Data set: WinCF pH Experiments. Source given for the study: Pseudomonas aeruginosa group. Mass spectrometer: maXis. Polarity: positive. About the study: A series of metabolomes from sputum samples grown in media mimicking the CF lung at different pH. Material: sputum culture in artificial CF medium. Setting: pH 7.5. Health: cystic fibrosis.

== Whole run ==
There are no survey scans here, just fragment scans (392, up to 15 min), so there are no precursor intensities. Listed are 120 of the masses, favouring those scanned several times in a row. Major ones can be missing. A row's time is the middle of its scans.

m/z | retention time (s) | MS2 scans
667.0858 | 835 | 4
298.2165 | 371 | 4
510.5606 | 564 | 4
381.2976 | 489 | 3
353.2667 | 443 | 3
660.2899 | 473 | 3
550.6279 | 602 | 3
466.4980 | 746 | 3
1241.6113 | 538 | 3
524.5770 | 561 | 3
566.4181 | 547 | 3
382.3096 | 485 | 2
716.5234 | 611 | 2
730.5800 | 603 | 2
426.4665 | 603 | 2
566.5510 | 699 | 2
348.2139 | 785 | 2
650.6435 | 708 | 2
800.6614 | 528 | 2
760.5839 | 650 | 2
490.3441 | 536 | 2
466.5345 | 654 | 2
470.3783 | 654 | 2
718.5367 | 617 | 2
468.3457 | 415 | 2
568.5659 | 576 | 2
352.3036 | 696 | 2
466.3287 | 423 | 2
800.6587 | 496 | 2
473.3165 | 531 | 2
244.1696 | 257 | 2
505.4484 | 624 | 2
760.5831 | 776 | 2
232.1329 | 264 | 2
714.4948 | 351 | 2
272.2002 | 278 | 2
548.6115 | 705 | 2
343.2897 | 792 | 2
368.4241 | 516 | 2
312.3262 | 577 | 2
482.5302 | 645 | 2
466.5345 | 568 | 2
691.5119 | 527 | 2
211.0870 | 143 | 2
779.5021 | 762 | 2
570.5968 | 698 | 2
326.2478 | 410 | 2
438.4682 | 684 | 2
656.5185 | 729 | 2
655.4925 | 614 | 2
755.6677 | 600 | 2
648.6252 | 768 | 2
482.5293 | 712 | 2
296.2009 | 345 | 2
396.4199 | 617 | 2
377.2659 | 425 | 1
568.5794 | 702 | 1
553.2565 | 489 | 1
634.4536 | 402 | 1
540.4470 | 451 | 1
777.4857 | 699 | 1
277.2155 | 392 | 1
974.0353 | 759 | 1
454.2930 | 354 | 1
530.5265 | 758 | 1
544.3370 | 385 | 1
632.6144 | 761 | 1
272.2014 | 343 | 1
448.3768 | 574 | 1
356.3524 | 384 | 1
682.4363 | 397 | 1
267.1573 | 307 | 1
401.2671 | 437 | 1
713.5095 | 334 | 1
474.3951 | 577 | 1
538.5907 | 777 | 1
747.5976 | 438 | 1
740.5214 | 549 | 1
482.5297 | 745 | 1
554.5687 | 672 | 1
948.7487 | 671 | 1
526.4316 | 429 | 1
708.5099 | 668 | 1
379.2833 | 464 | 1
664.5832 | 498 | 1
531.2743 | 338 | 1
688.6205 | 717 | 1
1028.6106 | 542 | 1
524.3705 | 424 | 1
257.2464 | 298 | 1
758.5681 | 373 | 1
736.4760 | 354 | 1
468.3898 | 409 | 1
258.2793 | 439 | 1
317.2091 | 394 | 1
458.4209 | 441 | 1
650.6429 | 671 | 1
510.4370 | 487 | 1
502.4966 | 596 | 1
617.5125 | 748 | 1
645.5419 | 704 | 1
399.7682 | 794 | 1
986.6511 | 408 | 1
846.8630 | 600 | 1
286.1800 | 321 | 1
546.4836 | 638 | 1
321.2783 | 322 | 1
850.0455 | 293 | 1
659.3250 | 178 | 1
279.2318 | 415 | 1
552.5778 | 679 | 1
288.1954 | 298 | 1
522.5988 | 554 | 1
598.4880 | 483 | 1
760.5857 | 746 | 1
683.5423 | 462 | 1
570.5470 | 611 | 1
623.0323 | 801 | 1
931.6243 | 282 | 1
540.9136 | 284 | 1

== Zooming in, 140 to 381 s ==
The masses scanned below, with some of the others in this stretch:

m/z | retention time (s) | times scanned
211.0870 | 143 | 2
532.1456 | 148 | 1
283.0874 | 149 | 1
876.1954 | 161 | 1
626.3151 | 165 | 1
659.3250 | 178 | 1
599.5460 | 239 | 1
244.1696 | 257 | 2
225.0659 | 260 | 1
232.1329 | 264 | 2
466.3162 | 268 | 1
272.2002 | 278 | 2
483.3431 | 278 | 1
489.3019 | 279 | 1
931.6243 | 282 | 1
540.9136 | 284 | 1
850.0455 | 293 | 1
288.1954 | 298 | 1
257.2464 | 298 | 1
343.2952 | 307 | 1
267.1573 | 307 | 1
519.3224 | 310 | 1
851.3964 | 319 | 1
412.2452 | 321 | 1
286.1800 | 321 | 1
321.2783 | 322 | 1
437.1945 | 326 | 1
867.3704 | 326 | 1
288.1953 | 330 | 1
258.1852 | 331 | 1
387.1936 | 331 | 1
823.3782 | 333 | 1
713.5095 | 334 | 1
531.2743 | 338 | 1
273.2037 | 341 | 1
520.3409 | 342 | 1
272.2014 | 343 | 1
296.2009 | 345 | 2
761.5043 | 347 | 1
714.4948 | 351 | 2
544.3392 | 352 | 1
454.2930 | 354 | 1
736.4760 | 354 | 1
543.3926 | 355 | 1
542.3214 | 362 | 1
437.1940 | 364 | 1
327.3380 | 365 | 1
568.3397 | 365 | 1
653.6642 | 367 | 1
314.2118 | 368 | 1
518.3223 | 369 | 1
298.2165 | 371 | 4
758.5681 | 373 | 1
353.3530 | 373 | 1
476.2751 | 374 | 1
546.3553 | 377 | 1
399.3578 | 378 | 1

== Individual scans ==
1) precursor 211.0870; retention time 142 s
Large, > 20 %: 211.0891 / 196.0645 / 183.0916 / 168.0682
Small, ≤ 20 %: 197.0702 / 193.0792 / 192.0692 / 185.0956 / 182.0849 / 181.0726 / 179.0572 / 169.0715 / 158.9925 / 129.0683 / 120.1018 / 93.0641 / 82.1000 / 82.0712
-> [M+H]+ of C13H10N2O; best candidate, uncertain: Pyocyanin, C[n+]1c2ccccc2nc2c([O-])cccc21. The call may need more than this one scan.
Ranked candidates for C13H10N2O [M+H]+: Pyocyanin, C[n+]1c2ccccc2nc2c([O-])cccc21: 0.61; something else: 0.39
Peak assignments: 168.0682 C11H8N2+•; 183.0916 C12H11N2+ (loss of CO)

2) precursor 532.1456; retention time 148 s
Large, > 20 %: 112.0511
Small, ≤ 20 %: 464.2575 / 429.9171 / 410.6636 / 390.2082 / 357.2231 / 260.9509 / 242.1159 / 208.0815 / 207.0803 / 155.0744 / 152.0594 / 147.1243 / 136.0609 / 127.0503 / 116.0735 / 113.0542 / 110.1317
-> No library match. Formula: undetermined. Small ions: 147.1243 C5H15N4O+.

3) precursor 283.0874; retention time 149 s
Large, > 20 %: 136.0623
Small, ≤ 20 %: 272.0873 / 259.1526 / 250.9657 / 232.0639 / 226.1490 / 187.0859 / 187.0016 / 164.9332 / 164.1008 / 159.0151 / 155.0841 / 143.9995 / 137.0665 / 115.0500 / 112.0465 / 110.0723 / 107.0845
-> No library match. Formula: undetermined. Small ions: 115.0500 C4H7N2O2+.

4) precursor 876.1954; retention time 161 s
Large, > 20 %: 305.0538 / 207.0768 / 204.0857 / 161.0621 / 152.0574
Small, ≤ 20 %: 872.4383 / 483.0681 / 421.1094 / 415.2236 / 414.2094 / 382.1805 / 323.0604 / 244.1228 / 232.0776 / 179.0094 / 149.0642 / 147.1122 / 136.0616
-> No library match. Formula: undetermined. Small ions: 147.1122 C6H15N2O2+.

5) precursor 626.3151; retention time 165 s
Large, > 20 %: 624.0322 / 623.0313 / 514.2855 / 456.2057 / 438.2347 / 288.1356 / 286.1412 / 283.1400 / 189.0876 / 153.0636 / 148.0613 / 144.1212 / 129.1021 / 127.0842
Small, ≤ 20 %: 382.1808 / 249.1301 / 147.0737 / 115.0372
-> Best ion formula, uncertain: C27H44N7O10+. The call may need more than this one scan.
Ranked candidates for C27H43N7O10 [M+H]+: CC(C)C(N)C(=O)NCC(=O)N1CCCC1C(=O)N1CC(O)CC1C(=O)NCC(=O)N1CCCC1C(=O)NC(CO)C(=O)O (in silico): 0.10; something else: 0.90
Peak assignments: 129.1021 C6H13N2O+; 249.1301 C7H17N6O4+

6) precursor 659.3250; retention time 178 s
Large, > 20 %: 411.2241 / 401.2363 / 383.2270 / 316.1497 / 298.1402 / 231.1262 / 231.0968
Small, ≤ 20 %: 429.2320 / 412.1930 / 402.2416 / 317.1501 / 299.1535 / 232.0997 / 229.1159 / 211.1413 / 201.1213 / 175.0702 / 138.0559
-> Best ion formula, uncertain: C28H47N6O12+.
Ranked candidates for C28H46N6O12 [M+H]+: CCC(C)C(NC(=O)C(NC(=O)C(NC(=O)C(N)CC(=O)O)C(C)O)C(C)C)C(=O)N1CCCC1C(=O)NC(CC(=O)O)C(=O)O: 0.15; something else: 0.85
Peak assignments: 138.0559 C7H8NO2+; 175.0702 C6H11N2O4+; 211.1413 C9H17N5O+•; 229.1159 C8H15N5O3+•; 231.0968 C9H15N2O5+; 231.1262 C14H17NO2+•; 298.1402 C13H20N3O5+; 299.1535 C21H19N2+; 316.1497 C13H22N3O6+; 412.1930 C15H30N3O10+

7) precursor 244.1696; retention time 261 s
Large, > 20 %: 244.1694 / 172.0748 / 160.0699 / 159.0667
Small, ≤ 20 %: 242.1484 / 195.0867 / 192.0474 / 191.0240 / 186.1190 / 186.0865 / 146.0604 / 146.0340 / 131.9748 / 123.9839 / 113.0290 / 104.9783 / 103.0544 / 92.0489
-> Likely formula C16H21NO ([M+H]+, ion C16H22NO+). Class: Quinolines and derivatives.
Peak assignments: 92.0489 C6H6N+; 103.0544 C8H7+; 146.0604 C9H8NO+ (loss of C7H14); 159.0667 C10H9NO+•; 172.0748 C11H10NO+ (loss of C5H12); 244.1694 C16H22NO+ (precursor)

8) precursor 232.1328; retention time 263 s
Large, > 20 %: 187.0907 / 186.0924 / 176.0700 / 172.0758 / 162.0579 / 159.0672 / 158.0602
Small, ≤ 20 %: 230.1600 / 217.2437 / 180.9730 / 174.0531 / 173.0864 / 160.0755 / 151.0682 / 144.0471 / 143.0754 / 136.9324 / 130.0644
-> Likely formula C14H17NO2 ([M+H]+, ion C14H18NO2+).

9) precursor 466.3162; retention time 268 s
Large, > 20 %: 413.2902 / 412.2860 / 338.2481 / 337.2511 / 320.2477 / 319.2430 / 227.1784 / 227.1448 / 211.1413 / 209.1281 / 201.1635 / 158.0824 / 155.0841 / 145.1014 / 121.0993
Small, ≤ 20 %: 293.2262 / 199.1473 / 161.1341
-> [M+H]+ of C26H43NO6, probably glycocholic acid, CC(CCC(=O)NCC(=O)O)C1CCC2C3C(O)CC4CC(O)CCC4(C)C3CC(O)C12C. Class: Steroids and steroid derivatives.
Ranked candidates for C26H43NO6 [M+H]+: glycocholic acid, CC(CCC(=O)NCC(=O)O)C1CCC2C3C(O)CC4CC(O)CCC4(C)C3CC(O)C12C: 0.77; CC(CCC(=O)NCC(=O)O)C1CCC2C3(O)CCC4CC(O)CCC4(C)C3CC(O)C12C: 0.07; something else: 0.16
Peak assignments: 145.1014 C11H13+; 199.1473 C15H19+; 201.1635 C15H21+; 227.1784 C17H23+; 319.2430 C24H31+; 337.2511 C24H33O+; 338.2481 C23H32NO+; 412.2860 C26H38NO3+ (loss of 3 H2O); 413.2902 C23H41O6+ (loss of C3H3N)

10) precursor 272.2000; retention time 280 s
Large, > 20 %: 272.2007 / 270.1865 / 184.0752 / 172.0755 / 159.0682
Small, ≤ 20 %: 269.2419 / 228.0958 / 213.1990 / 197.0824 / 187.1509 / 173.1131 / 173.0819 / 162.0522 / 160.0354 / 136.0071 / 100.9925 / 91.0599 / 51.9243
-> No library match. Tentative formulas, best first: C18H26NO+, score 0.24.

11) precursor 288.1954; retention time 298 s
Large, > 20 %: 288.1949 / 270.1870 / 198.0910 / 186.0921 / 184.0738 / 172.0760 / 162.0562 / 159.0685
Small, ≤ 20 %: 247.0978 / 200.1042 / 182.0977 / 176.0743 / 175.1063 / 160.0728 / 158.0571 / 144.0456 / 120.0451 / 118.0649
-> Composition C18H26NO2+; not identified further.

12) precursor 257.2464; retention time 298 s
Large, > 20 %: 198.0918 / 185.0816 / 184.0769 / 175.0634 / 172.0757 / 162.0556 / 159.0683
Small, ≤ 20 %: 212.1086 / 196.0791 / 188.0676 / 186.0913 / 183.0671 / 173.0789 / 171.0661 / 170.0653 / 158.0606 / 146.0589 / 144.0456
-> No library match. Formula: undetermined.

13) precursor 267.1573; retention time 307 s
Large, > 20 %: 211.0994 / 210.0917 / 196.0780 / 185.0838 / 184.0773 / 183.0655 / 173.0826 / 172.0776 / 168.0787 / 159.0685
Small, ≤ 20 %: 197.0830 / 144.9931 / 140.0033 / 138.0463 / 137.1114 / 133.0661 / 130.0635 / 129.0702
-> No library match. Formula: undetermined.

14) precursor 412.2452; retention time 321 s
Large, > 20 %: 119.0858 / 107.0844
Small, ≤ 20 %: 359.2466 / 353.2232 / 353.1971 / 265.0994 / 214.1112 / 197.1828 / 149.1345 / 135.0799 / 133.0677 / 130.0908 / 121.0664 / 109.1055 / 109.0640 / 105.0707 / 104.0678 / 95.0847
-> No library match. Formula: undetermined. Small ions: 119.0858 C9H11+, 105.0707 C8H9+, 95.0847 C7H11+.

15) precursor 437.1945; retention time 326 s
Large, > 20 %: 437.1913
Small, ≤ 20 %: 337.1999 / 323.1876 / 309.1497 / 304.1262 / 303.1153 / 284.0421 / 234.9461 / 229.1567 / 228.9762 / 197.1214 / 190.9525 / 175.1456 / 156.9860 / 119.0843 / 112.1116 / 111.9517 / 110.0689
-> Best ion formula, uncertain: C24H30NaO6+. This scan alone may not settle the call.

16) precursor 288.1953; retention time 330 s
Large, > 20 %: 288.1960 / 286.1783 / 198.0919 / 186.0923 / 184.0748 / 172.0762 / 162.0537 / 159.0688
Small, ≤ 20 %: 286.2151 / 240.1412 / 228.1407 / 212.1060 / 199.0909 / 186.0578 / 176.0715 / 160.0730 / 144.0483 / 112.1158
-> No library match. Formula: undetermined.

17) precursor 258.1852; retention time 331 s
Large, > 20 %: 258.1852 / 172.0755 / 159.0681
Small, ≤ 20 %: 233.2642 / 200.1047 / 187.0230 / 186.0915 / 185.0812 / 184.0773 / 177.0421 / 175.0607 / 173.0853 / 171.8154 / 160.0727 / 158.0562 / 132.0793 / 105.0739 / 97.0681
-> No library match. Tentative formulas, best first: C17H24NO+, score 0.40.

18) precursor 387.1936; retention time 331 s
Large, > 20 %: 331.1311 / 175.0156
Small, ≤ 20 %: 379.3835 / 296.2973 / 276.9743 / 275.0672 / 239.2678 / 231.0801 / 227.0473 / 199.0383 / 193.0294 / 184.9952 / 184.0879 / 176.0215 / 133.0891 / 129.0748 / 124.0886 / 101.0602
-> Best ion formula, uncertain: C19H32O6P+.
Ranked candidates for C19H31O6P [M+H]+: CC(C)(C)c1ccc(OP2(=O)OCC(CO)(CO)CO2)c(C(C)(C)C)c1 (in silico): 0.18; something else: 0.82
Peak assignments: 101.0602 C5H9O2+; 175.0156 C6H8O4P+; 199.0383 C12H7O3+; 227.0473 C10H12O4P+; 275.0672 C11H16O6P+; 331.1311 C15H24O6P+ (loss of C4H8)

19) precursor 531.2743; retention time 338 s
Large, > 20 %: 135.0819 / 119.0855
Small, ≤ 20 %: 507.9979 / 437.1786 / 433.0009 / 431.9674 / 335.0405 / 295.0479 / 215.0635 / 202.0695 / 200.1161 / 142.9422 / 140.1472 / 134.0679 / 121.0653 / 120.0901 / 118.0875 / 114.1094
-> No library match. Formula: undetermined. Small ions: 121.0653 C8H9O+, 119.0855 C9H11+.

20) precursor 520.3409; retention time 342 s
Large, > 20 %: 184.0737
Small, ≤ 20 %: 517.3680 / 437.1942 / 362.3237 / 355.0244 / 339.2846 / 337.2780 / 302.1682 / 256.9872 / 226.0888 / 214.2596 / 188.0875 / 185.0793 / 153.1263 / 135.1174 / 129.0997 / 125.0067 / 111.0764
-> Tentatively the lipid LPC 18:2 (C26H50NO7P, [M+H]+).
Peak assignments: 135.1174 C10H15+; 153.1263 C10H17O+; 184.0737 C5H15NO4P+; 362.3237 C20H44NO4+

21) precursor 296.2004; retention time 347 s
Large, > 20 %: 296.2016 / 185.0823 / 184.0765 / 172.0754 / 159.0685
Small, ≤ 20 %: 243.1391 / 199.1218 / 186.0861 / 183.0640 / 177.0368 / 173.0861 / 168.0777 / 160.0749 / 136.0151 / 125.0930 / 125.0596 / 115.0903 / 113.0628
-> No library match. Tentative formulas, best first: C20H26NO+, score 0.85. The first would be C20H25NO as [M+H]+. Under C20H26NO+: peaks explained: 184.0765 C12H10NO+, 172.0754 C11H10NO+.

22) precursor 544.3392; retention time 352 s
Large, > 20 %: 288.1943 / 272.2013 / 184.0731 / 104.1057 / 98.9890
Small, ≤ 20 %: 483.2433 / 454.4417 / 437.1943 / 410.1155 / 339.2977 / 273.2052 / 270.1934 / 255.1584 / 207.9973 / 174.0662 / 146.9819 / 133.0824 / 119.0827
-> Best ion formula, uncertain: C28H51NO7P+.

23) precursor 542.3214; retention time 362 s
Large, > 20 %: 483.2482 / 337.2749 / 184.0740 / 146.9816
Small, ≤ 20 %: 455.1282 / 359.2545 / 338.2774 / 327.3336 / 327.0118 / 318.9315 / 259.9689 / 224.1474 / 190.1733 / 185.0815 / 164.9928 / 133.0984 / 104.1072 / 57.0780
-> Best ion formula, uncertain: C26H50NNaO7P+. Class: Glycerophospholipids.
Peak assignments: 104.1072 C5H14NO+; 146.9816 C2H5NaO4P+; 164.9928 C2H7NaO5P+; 185.0815 C9H13O4+; 337.2749 C21H37O3+; 359.2545 C21H36NaO3+; 483.2482 C23H41NaO7P+ (loss of C3H9N)

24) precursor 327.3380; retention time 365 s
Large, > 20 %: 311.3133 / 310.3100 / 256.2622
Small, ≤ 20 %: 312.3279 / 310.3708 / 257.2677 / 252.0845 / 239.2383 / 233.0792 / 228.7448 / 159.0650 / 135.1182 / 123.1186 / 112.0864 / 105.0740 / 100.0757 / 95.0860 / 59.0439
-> Likely formula C20H42N2O ([M+H]+, ion C20H43N2O+).
Ranked candidates for C20H42N2O [M+H]+: palmitoylputrescine, CCCCCCCCCCCCCCCC(=O)NCCCCN: 0.15; N-(2-aminoethyl)octadecanamide, CCCCCCCCCCCCCCCCCC(=O)NCCN: 0.07; something else: 0.78
Peak assignments: 95.0860 C7H11+; 100.0757 C5H10NO+; 239.2383 C16H31O+ (loss of C4H12N2); 256.2622 C16H34NO+ (loss of C4H9N); 310.3100 C20H40NO+ (loss of NH3)

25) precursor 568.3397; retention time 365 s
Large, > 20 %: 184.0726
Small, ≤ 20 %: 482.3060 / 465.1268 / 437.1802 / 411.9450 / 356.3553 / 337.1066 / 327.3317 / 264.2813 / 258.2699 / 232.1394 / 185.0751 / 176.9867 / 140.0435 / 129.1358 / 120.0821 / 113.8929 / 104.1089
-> Tentatively the lipid LPC 22:6 (C30H50NO7P, [M+H]+).
Peak assignments: 184.0726 C5H15NO4P+

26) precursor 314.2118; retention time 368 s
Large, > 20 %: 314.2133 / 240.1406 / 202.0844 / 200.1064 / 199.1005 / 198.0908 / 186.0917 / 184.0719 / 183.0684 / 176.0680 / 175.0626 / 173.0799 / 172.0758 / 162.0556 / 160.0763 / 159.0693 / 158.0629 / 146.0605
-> Likely formula C20H27NO2 ([M+H]+, ion C20H28NO2+).

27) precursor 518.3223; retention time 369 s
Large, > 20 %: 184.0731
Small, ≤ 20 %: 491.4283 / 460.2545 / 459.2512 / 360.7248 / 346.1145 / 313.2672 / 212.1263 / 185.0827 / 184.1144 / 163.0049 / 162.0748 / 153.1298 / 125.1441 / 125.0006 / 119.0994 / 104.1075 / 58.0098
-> Tentatively the lipid LPC 18:3 (C26H48NO7P, [M+H]+).
Peak assignments: 104.1075 C5H14NO+; 125.0006 C2H6O4P+; 162.0748 C6H12NO4+; 184.0731 C5H15NO4P+; 459.2512 C23H40O7P+ (loss of C3H9N)

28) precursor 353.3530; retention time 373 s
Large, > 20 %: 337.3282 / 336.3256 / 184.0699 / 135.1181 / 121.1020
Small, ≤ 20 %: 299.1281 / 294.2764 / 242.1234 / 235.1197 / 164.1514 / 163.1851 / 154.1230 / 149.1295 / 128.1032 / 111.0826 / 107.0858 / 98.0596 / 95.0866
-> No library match. Formula: undetermined. Neutral losses: NH3 to 336.3256. Small ions: 154.1230 C9H16NO+, 121.1020 C9H13+, 107.0858 C8H11+.

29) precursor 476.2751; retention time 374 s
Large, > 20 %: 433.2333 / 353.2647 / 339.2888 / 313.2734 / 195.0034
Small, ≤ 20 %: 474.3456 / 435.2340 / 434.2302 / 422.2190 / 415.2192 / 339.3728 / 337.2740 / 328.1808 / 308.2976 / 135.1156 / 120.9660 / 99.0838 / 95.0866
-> Likely the lipid LPE 16:0 (C21H44NO7P, [M+Na]+).
Peak assignments: 195.0034 C3H9NaO6P+; 313.2734 C19H37O3+; 339.2888 C19H40NaO3+; 353.2647 C19H38NaO4+; 415.2192 C19H37NaO6P+ (loss of C2H7NO); 433.2333 C19H39NaO7P+ (loss of C2H5N); 434.2302 C18H38NNaO7P+ (loss of C3H6)

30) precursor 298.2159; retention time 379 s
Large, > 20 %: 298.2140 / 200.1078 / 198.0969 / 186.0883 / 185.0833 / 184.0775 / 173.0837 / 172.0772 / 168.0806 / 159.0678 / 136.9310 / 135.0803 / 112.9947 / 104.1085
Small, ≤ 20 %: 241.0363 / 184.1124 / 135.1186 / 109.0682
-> Likely formula C20H27NO ([M+H]+, ion C20H28NO+).

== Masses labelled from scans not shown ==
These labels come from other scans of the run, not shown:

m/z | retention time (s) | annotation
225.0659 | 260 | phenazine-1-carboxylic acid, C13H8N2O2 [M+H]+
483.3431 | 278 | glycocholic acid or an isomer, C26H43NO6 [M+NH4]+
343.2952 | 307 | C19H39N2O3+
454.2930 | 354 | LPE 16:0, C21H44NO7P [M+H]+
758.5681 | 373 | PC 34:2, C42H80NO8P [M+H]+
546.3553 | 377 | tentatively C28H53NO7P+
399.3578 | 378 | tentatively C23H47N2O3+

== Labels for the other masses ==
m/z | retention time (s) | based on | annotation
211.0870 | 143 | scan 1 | tentatively Pyocyanin, C13H10N2O [M+H]+
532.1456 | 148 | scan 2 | unassigned
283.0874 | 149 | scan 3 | unassigned
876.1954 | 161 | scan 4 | unassigned
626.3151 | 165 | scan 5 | tentatively C27H44N7O10+
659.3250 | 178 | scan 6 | tentatively C28H47N6O12+
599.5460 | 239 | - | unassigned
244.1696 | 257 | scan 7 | probably C16H21NO [M+H]+
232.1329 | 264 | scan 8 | probably C14H17NO2 [M+H]+
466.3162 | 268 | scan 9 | likely glycocholic acid, C26H43NO6 [M+H]+
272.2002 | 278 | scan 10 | unassigned
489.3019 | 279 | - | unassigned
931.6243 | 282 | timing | probably [2M+H]+ of the molecule that gives 483.3431 (glycocholic acid or an isomer)
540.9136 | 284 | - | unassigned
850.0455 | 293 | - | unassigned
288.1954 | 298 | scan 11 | probably C18H26NO2+
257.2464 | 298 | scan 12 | unassigned
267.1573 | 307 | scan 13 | unassigned
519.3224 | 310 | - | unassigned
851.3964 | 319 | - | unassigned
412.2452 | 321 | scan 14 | unassigned
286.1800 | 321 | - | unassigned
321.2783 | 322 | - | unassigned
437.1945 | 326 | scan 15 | tentatively C24H30NaO6+
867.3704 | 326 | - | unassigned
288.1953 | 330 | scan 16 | unassigned
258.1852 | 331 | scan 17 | unassigned
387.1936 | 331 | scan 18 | tentatively C19H32O6P+
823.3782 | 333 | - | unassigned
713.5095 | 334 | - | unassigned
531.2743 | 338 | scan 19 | unassigned
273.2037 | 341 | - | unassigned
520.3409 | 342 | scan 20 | tentatively LPC 18:2, C26H50NO7P [M+H]+
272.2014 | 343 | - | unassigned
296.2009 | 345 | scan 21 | unassigned
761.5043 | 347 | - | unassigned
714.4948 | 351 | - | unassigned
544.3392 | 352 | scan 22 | tentatively C28H51NO7P+
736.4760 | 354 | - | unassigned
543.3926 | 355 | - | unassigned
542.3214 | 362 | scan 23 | tentatively C26H50NNaO7P+
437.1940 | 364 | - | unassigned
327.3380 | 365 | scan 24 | probably C20H42N2O [M+H]+
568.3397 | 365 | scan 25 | tentatively LPC 22:6, C30H50NO7P [M+H]+
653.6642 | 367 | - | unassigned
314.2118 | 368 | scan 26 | probably C20H27NO2 [M+H]+
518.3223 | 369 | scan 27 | tentatively LPC 18:3, C26H48NO7P [M+H]+
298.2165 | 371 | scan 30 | probably C20H27NO [M+H]+
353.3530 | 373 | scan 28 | unassigned
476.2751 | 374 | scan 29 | likely LPE 16:0, C21H44NO7P [M+Na]+

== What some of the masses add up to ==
- At 278 s, 2 masses probably come from one molecule, glycocholic acid or an isomer (C26H43NO6): 483.3431 [M+NH4]+ and 931.6243 [2M+H]+.